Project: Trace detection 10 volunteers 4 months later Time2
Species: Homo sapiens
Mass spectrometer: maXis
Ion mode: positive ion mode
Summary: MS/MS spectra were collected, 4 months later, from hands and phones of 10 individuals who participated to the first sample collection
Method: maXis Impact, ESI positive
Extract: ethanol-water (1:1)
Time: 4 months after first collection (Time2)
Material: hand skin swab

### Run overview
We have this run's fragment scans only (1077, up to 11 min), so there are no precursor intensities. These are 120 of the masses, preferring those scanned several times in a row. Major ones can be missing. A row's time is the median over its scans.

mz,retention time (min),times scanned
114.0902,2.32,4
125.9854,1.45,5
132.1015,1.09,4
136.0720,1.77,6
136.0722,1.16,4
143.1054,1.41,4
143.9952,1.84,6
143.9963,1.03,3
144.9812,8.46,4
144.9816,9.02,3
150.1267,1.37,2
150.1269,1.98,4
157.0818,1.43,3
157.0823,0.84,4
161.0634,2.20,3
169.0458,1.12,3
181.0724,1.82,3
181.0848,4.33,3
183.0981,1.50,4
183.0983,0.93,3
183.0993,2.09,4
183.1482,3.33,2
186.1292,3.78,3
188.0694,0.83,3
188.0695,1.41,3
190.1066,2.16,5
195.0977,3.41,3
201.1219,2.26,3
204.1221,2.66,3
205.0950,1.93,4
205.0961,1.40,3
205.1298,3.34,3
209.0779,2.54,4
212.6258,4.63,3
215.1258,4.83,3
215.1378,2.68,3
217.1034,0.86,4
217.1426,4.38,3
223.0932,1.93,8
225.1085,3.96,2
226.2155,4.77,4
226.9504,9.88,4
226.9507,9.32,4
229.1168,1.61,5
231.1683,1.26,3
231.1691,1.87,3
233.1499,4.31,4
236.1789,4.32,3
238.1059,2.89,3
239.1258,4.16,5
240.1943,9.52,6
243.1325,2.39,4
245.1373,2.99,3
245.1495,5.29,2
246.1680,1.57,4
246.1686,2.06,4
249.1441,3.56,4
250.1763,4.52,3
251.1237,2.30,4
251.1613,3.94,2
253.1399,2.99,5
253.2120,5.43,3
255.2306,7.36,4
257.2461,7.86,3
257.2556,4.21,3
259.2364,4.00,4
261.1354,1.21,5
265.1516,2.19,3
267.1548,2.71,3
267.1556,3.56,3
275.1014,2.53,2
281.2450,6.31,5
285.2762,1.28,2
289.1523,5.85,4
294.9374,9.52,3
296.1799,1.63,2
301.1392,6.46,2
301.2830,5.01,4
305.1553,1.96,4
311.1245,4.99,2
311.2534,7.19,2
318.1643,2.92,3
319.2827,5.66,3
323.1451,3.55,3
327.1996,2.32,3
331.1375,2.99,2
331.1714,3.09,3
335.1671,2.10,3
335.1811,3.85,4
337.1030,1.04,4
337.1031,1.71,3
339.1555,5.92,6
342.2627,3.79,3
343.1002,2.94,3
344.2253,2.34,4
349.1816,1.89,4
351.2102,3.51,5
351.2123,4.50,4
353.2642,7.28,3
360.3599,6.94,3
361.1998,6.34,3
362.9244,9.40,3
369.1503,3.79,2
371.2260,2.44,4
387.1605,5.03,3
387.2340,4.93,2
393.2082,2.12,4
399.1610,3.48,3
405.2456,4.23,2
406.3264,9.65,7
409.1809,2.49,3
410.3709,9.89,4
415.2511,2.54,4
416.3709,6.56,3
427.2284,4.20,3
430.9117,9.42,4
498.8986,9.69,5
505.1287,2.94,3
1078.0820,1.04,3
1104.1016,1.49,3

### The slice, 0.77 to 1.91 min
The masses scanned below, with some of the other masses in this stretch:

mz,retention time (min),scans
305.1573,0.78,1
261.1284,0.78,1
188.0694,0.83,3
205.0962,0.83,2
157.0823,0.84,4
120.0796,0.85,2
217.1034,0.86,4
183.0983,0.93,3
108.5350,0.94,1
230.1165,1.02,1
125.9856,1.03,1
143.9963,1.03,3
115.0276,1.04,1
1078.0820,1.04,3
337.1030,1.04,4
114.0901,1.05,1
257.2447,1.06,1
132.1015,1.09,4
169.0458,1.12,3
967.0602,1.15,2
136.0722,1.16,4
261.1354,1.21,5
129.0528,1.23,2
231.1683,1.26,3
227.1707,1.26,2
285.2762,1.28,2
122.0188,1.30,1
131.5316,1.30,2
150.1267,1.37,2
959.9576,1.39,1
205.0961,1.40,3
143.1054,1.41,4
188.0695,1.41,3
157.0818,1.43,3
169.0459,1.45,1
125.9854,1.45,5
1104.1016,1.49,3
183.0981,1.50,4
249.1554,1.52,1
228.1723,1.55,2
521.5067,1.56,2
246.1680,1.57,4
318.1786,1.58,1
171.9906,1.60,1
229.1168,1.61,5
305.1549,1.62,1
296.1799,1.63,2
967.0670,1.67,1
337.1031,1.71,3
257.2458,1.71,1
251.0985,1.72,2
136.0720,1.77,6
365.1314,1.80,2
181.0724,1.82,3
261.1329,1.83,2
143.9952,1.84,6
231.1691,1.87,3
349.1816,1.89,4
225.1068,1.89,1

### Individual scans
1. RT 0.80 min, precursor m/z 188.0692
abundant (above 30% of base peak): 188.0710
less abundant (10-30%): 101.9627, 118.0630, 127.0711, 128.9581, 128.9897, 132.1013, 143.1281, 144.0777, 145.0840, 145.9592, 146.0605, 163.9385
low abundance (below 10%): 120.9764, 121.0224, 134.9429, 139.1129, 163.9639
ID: Ion formula probably C11H10NO2+.

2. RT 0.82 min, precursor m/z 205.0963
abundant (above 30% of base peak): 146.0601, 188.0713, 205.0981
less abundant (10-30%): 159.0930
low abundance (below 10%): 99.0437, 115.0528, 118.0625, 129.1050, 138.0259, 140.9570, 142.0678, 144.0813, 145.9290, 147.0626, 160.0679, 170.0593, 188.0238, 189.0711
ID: [M+H]+ of C11H12N2O2, probably Tryptophan, NC(Cc1c[nH]c2ccccc12)C(=O)O.
Fragment ions: 205.0981 = C11H13N2O2+ (precursor); 188.0713 = C11H10NO2+; 159.0930 = C10H11N2+ tryptophan immonium; 146.0601 = C9H8NO+; 144.0813 = C10H10N+; 115.0528 = C9H7+
Ranked candidates for C11H12N2O2 [M+H]+: Tryptophan, NC(Cc1c[nH]c2ccccc12)C(=O)O (82%); not listed (18%)

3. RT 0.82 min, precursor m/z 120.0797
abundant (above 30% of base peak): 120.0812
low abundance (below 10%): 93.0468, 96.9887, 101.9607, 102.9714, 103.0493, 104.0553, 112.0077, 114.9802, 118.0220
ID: Ion formula probably C8H10N+. Possibly formed in the source.

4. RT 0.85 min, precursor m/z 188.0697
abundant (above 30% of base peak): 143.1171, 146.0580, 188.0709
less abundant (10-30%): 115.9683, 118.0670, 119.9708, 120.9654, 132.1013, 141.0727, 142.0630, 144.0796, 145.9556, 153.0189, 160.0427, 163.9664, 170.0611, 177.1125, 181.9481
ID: Elutes with scan 2, and together they fit one molecule, C11H12N2O2, as [M+H]+ there and [M+H-NH3]+ here. So this ion is probably C11H10NO2+.

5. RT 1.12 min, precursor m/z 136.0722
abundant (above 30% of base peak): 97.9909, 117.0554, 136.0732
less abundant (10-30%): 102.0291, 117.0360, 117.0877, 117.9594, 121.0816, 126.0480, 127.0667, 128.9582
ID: Ion formula probably C6H11NNaO+. This ion alone may not settle the call.

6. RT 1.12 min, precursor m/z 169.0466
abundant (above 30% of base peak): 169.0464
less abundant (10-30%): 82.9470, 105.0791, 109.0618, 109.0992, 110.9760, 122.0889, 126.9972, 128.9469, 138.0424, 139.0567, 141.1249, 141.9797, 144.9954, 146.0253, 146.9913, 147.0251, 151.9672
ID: Ion formula probably C6H10NaO4+. This ion alone may not settle the call. Much of the strong signal is not assigned to this ion.

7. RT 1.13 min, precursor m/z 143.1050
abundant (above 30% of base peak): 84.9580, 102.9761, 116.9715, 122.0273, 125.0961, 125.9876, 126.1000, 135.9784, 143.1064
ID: Ion formula probably C8H15O2+. This scan alone may not settle the call. Much of the strong signal is not assigned to this ion.

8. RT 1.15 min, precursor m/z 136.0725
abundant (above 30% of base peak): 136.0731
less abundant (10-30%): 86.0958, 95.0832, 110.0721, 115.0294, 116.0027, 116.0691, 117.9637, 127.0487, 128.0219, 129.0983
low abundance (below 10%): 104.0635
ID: Ion formula probably C6H11NNaO+. This ion alone may not settle the call. Much of the strong signal is not assigned to this ion.

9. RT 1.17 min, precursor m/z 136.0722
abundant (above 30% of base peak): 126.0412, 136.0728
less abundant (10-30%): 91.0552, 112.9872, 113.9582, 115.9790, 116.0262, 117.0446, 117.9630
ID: Ion formula probably C6H11NNaO+. This ion alone may not settle the call. Much of the strong signal is not assigned to this ion.

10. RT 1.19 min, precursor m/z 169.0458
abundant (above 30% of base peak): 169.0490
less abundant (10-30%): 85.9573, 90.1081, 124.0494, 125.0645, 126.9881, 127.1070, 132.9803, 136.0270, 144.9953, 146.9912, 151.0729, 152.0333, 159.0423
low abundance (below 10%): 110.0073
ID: Ion formula probably C6H10NaO4+. This ion alone may not settle the call. Much of the strong signal is not assigned to this ion.

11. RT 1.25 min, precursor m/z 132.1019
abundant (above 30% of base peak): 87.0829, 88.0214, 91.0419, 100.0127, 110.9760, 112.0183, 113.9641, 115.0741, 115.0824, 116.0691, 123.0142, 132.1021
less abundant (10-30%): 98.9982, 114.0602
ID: Ion formula probably C6H14NO2+. Much of the strong signal is not assigned to this ion.

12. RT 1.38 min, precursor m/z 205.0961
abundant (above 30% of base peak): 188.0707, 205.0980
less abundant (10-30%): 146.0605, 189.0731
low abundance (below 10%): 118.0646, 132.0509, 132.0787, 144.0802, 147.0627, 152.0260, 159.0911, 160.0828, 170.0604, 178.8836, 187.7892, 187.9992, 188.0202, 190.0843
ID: [M+H]+ of C11H12N2O2, probably Tryptophan, NC(Cc1c[nH]c2ccccc12)C(=O)O. Class: Indoles and derivatives.
Fragment ions: 205.0980 = C11H13N2O2+ (precursor); 188.0707 = C11H10NO2+; 170.0604 = C11H8NO+; 159.0911 = C10H11N2+ tryptophan immonium; 146.0605 = C9H8NO+; 144.0802 = C10H10N+
Ranked candidates for C11H12N2O2 [M+H]+: Tryptophan, NC(Cc1c[nH]c2ccccc12)C(=O)O (81%); not listed (19%)

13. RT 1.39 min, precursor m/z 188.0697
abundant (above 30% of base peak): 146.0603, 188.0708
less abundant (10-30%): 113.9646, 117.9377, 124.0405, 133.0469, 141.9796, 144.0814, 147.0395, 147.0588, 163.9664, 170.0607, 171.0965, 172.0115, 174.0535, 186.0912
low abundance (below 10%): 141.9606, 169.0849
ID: Elutes with scan 12, and together they fit one molecule, C11H12N2O2, as [M+H]+ there and [M+H-NH3]+ here. So this ion is probably C11H10NO2+.

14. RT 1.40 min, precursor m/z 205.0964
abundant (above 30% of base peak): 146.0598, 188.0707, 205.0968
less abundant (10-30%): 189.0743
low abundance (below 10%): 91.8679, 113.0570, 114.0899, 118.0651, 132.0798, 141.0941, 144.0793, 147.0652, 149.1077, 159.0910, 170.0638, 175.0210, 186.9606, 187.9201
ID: [M+H]+ of C11H12N2O2, probably Tryptophan, NC(Cc1c[nH]c2ccccc12)C(=O)O. Class: Indoles and derivatives.
Fragment ions: 205.0968 = C11H13N2O2+ (precursor); 188.0707 = C11H10NO2+; 159.0910 = C10H11N2+ tryptophan immonium; 146.0598 = C9H8NO+; 144.0793 = C10H10N+; 118.0651 = C8H8N+ (piece *c1c[nH]c2ccccc12)
Ranked candidates for C11H12N2O2 [M+H]+: Tryptophan, NC(Cc1c[nH]c2ccccc12)C(=O)O (82%); not listed (18%)

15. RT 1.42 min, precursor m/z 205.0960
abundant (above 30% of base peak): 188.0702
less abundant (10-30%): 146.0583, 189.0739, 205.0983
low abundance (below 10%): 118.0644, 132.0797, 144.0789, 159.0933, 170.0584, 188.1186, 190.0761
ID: [M+H]+ of C11H12N2O2, probably Tryptophan, NC(Cc1c[nH]c2ccccc12)C(=O)O. Class: Indoles and derivatives.
Fragment ions: 205.0983 = C11H13N2O2+ (precursor); 188.0702 = C11H10NO2+; 146.0583 = C9H8NO+; 144.0789 = C10H10N+
Ranked candidates for C11H12N2O2 [M+H]+: Tryptophan, NC(Cc1c[nH]c2ccccc12)C(=O)O (82%); not listed (18%)

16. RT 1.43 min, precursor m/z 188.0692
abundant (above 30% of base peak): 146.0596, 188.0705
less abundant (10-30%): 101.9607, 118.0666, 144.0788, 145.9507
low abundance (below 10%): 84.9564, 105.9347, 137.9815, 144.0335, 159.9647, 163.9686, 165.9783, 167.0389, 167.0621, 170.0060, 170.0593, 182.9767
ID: Elutes with scan 12, and together they fit one molecule, C11H12N2O2, as [M+H]+ there and [M+H-NH3]+ here. That would make the ion C11H10NO2+.

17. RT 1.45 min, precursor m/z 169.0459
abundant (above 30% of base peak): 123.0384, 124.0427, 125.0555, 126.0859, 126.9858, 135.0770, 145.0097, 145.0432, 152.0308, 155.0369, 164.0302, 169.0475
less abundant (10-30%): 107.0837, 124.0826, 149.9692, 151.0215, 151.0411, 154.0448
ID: The ion is C6H10NaO4+. This ion alone may not settle the call. Much of the strong signal is not assigned to this ion.

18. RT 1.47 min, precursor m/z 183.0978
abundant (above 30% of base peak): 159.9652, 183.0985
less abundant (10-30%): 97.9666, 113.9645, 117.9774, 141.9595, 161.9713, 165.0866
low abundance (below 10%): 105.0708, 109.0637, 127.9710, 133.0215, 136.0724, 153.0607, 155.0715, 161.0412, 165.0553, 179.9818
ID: Ion formula probably C6H11N6O+. The call may need more than this one scan.

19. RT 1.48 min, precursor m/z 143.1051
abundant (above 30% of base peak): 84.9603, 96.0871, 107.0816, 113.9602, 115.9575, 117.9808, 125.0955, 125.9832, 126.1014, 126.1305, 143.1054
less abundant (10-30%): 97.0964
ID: Ion formula probably C8H15O2+. This scan alone may not settle the call. Much of the strong signal is not assigned to this ion.

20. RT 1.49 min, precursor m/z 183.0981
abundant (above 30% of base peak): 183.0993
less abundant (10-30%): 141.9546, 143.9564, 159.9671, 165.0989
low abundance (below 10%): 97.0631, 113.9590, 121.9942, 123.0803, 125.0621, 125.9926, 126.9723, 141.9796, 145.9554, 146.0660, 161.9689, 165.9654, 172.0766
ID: Ion formula probably C6H11N6O+. The call may need more than this one scan.

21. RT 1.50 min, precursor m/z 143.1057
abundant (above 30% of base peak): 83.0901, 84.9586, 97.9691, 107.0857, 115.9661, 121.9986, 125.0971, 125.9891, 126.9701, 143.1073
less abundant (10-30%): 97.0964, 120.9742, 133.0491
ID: Ion formula probably C8H15O2+.

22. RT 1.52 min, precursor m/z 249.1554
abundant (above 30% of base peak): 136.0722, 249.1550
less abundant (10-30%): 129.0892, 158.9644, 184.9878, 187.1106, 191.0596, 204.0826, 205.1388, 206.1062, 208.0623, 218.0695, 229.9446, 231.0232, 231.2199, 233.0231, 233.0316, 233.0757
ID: Ion formula probably C12H22N2NaO2+. This scan alone may not settle the call. Much of the strong signal is not assigned to this ion.

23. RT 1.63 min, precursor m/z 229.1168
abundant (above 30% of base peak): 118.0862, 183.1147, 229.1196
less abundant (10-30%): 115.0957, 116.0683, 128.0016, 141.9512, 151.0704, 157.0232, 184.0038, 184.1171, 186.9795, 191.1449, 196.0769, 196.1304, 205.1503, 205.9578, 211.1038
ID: Ion formula probably C10H17N2O4+. The call may need more than this one scan. Much of the strong signal is not assigned to this ion.

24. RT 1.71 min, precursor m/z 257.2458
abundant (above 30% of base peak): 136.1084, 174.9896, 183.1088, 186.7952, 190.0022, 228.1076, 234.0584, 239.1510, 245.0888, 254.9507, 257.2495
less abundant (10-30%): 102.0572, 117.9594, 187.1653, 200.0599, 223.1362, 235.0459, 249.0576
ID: Ion formula probably C16H33O2+. This scan alone may not settle the call. Much of the strong signal is not assigned to this ion.

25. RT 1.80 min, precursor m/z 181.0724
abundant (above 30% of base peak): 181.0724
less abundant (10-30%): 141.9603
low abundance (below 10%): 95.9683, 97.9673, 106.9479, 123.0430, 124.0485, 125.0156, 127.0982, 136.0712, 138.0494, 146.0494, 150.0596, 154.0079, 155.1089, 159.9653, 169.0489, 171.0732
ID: Ion formula probably C7H9N4O2+. This scan alone may not settle the call.

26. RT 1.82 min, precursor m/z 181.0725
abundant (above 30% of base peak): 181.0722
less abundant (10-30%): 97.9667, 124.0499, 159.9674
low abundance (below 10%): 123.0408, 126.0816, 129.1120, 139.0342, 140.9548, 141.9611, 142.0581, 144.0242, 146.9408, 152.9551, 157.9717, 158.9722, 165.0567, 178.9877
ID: Ion formula probably C7H9N4O2+. This scan alone may not settle the call.

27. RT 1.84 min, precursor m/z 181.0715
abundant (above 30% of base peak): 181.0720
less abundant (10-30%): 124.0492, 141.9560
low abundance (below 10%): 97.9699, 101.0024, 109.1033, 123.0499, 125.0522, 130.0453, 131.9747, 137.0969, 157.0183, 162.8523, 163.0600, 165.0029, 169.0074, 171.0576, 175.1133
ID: Ion formula probably C7H9N4O2+. This scan alone may not settle the call.

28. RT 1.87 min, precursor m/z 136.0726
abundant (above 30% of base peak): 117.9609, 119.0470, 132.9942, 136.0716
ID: Ion formula probably C6H11NNaO+. This ion alone may not settle the call.

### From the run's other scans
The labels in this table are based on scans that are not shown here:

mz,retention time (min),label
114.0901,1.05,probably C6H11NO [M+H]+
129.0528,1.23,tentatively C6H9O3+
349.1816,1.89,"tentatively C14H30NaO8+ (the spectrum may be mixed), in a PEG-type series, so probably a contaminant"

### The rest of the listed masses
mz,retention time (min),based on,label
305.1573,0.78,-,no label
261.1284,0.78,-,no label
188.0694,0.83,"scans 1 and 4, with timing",probably [M+H-NH3]+ of the molecule that gives 205.0962 (likely Tryptophan)
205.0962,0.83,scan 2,"likely Tryptophan, C11H12N2O2 [M+H]+"
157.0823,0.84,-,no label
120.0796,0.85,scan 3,tentatively C8H10N+
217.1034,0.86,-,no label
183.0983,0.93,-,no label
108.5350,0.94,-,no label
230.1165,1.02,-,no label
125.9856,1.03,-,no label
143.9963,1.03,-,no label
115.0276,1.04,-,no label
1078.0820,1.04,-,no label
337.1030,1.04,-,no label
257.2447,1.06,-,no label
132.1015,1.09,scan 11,tentatively C6H14NO2+ (the spectrum may be mixed)
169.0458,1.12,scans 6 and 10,tentatively C6H10NaO4+ (the spectrum may be mixed)
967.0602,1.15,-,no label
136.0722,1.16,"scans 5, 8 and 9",tentatively C6H11NNaO+
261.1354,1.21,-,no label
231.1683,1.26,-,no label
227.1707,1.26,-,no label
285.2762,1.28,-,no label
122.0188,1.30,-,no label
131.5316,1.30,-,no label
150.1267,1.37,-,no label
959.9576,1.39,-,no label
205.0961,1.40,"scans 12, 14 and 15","likely Tryptophan, C11H12N2O2 [M+H]+"
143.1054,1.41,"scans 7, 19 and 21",tentatively C8H15O2+ (the spectrum may be mixed)
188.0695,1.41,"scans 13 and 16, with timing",probably [M+H-NH3]+ of the molecule that gives 205.0961 (likely Tryptophan)
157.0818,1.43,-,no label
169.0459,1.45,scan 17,probably C6H10NaO4+ (the spectrum may be mixed)
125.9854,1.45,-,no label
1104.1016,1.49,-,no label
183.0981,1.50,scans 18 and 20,tentatively C6H11N6O+
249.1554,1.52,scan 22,tentatively C12H22N2NaO2+ (the spectrum may be mixed)
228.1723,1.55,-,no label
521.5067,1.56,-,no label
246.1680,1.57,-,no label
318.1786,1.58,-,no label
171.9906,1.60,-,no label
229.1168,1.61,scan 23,tentatively C10H17N2O4+ (the spectrum may be mixed)
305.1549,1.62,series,"likely an ethoxylated polymer, in a series with steps of C2H4O"
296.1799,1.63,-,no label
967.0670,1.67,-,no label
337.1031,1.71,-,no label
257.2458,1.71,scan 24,tentatively C16H33O2+ (the spectrum may be mixed)
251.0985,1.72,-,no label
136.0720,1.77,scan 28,tentatively C6H11NNaO+
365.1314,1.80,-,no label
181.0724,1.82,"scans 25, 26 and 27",tentatively C7H9N4O2+
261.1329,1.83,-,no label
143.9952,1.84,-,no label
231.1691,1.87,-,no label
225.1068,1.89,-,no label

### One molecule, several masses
- At 0.83 min, 2 masses probably come from one molecule, likely Tryptophan (C11H12N2O2): 205.0962 [M+H]+ and 188.0694 [M+H-NH3]+.
- At 1.40 min, 2 masses probably come from one molecule, likely Tryptophan (C11H12N2O2): 205.0961 [M+H]+ and 188.0695 [M+H-NH3]+.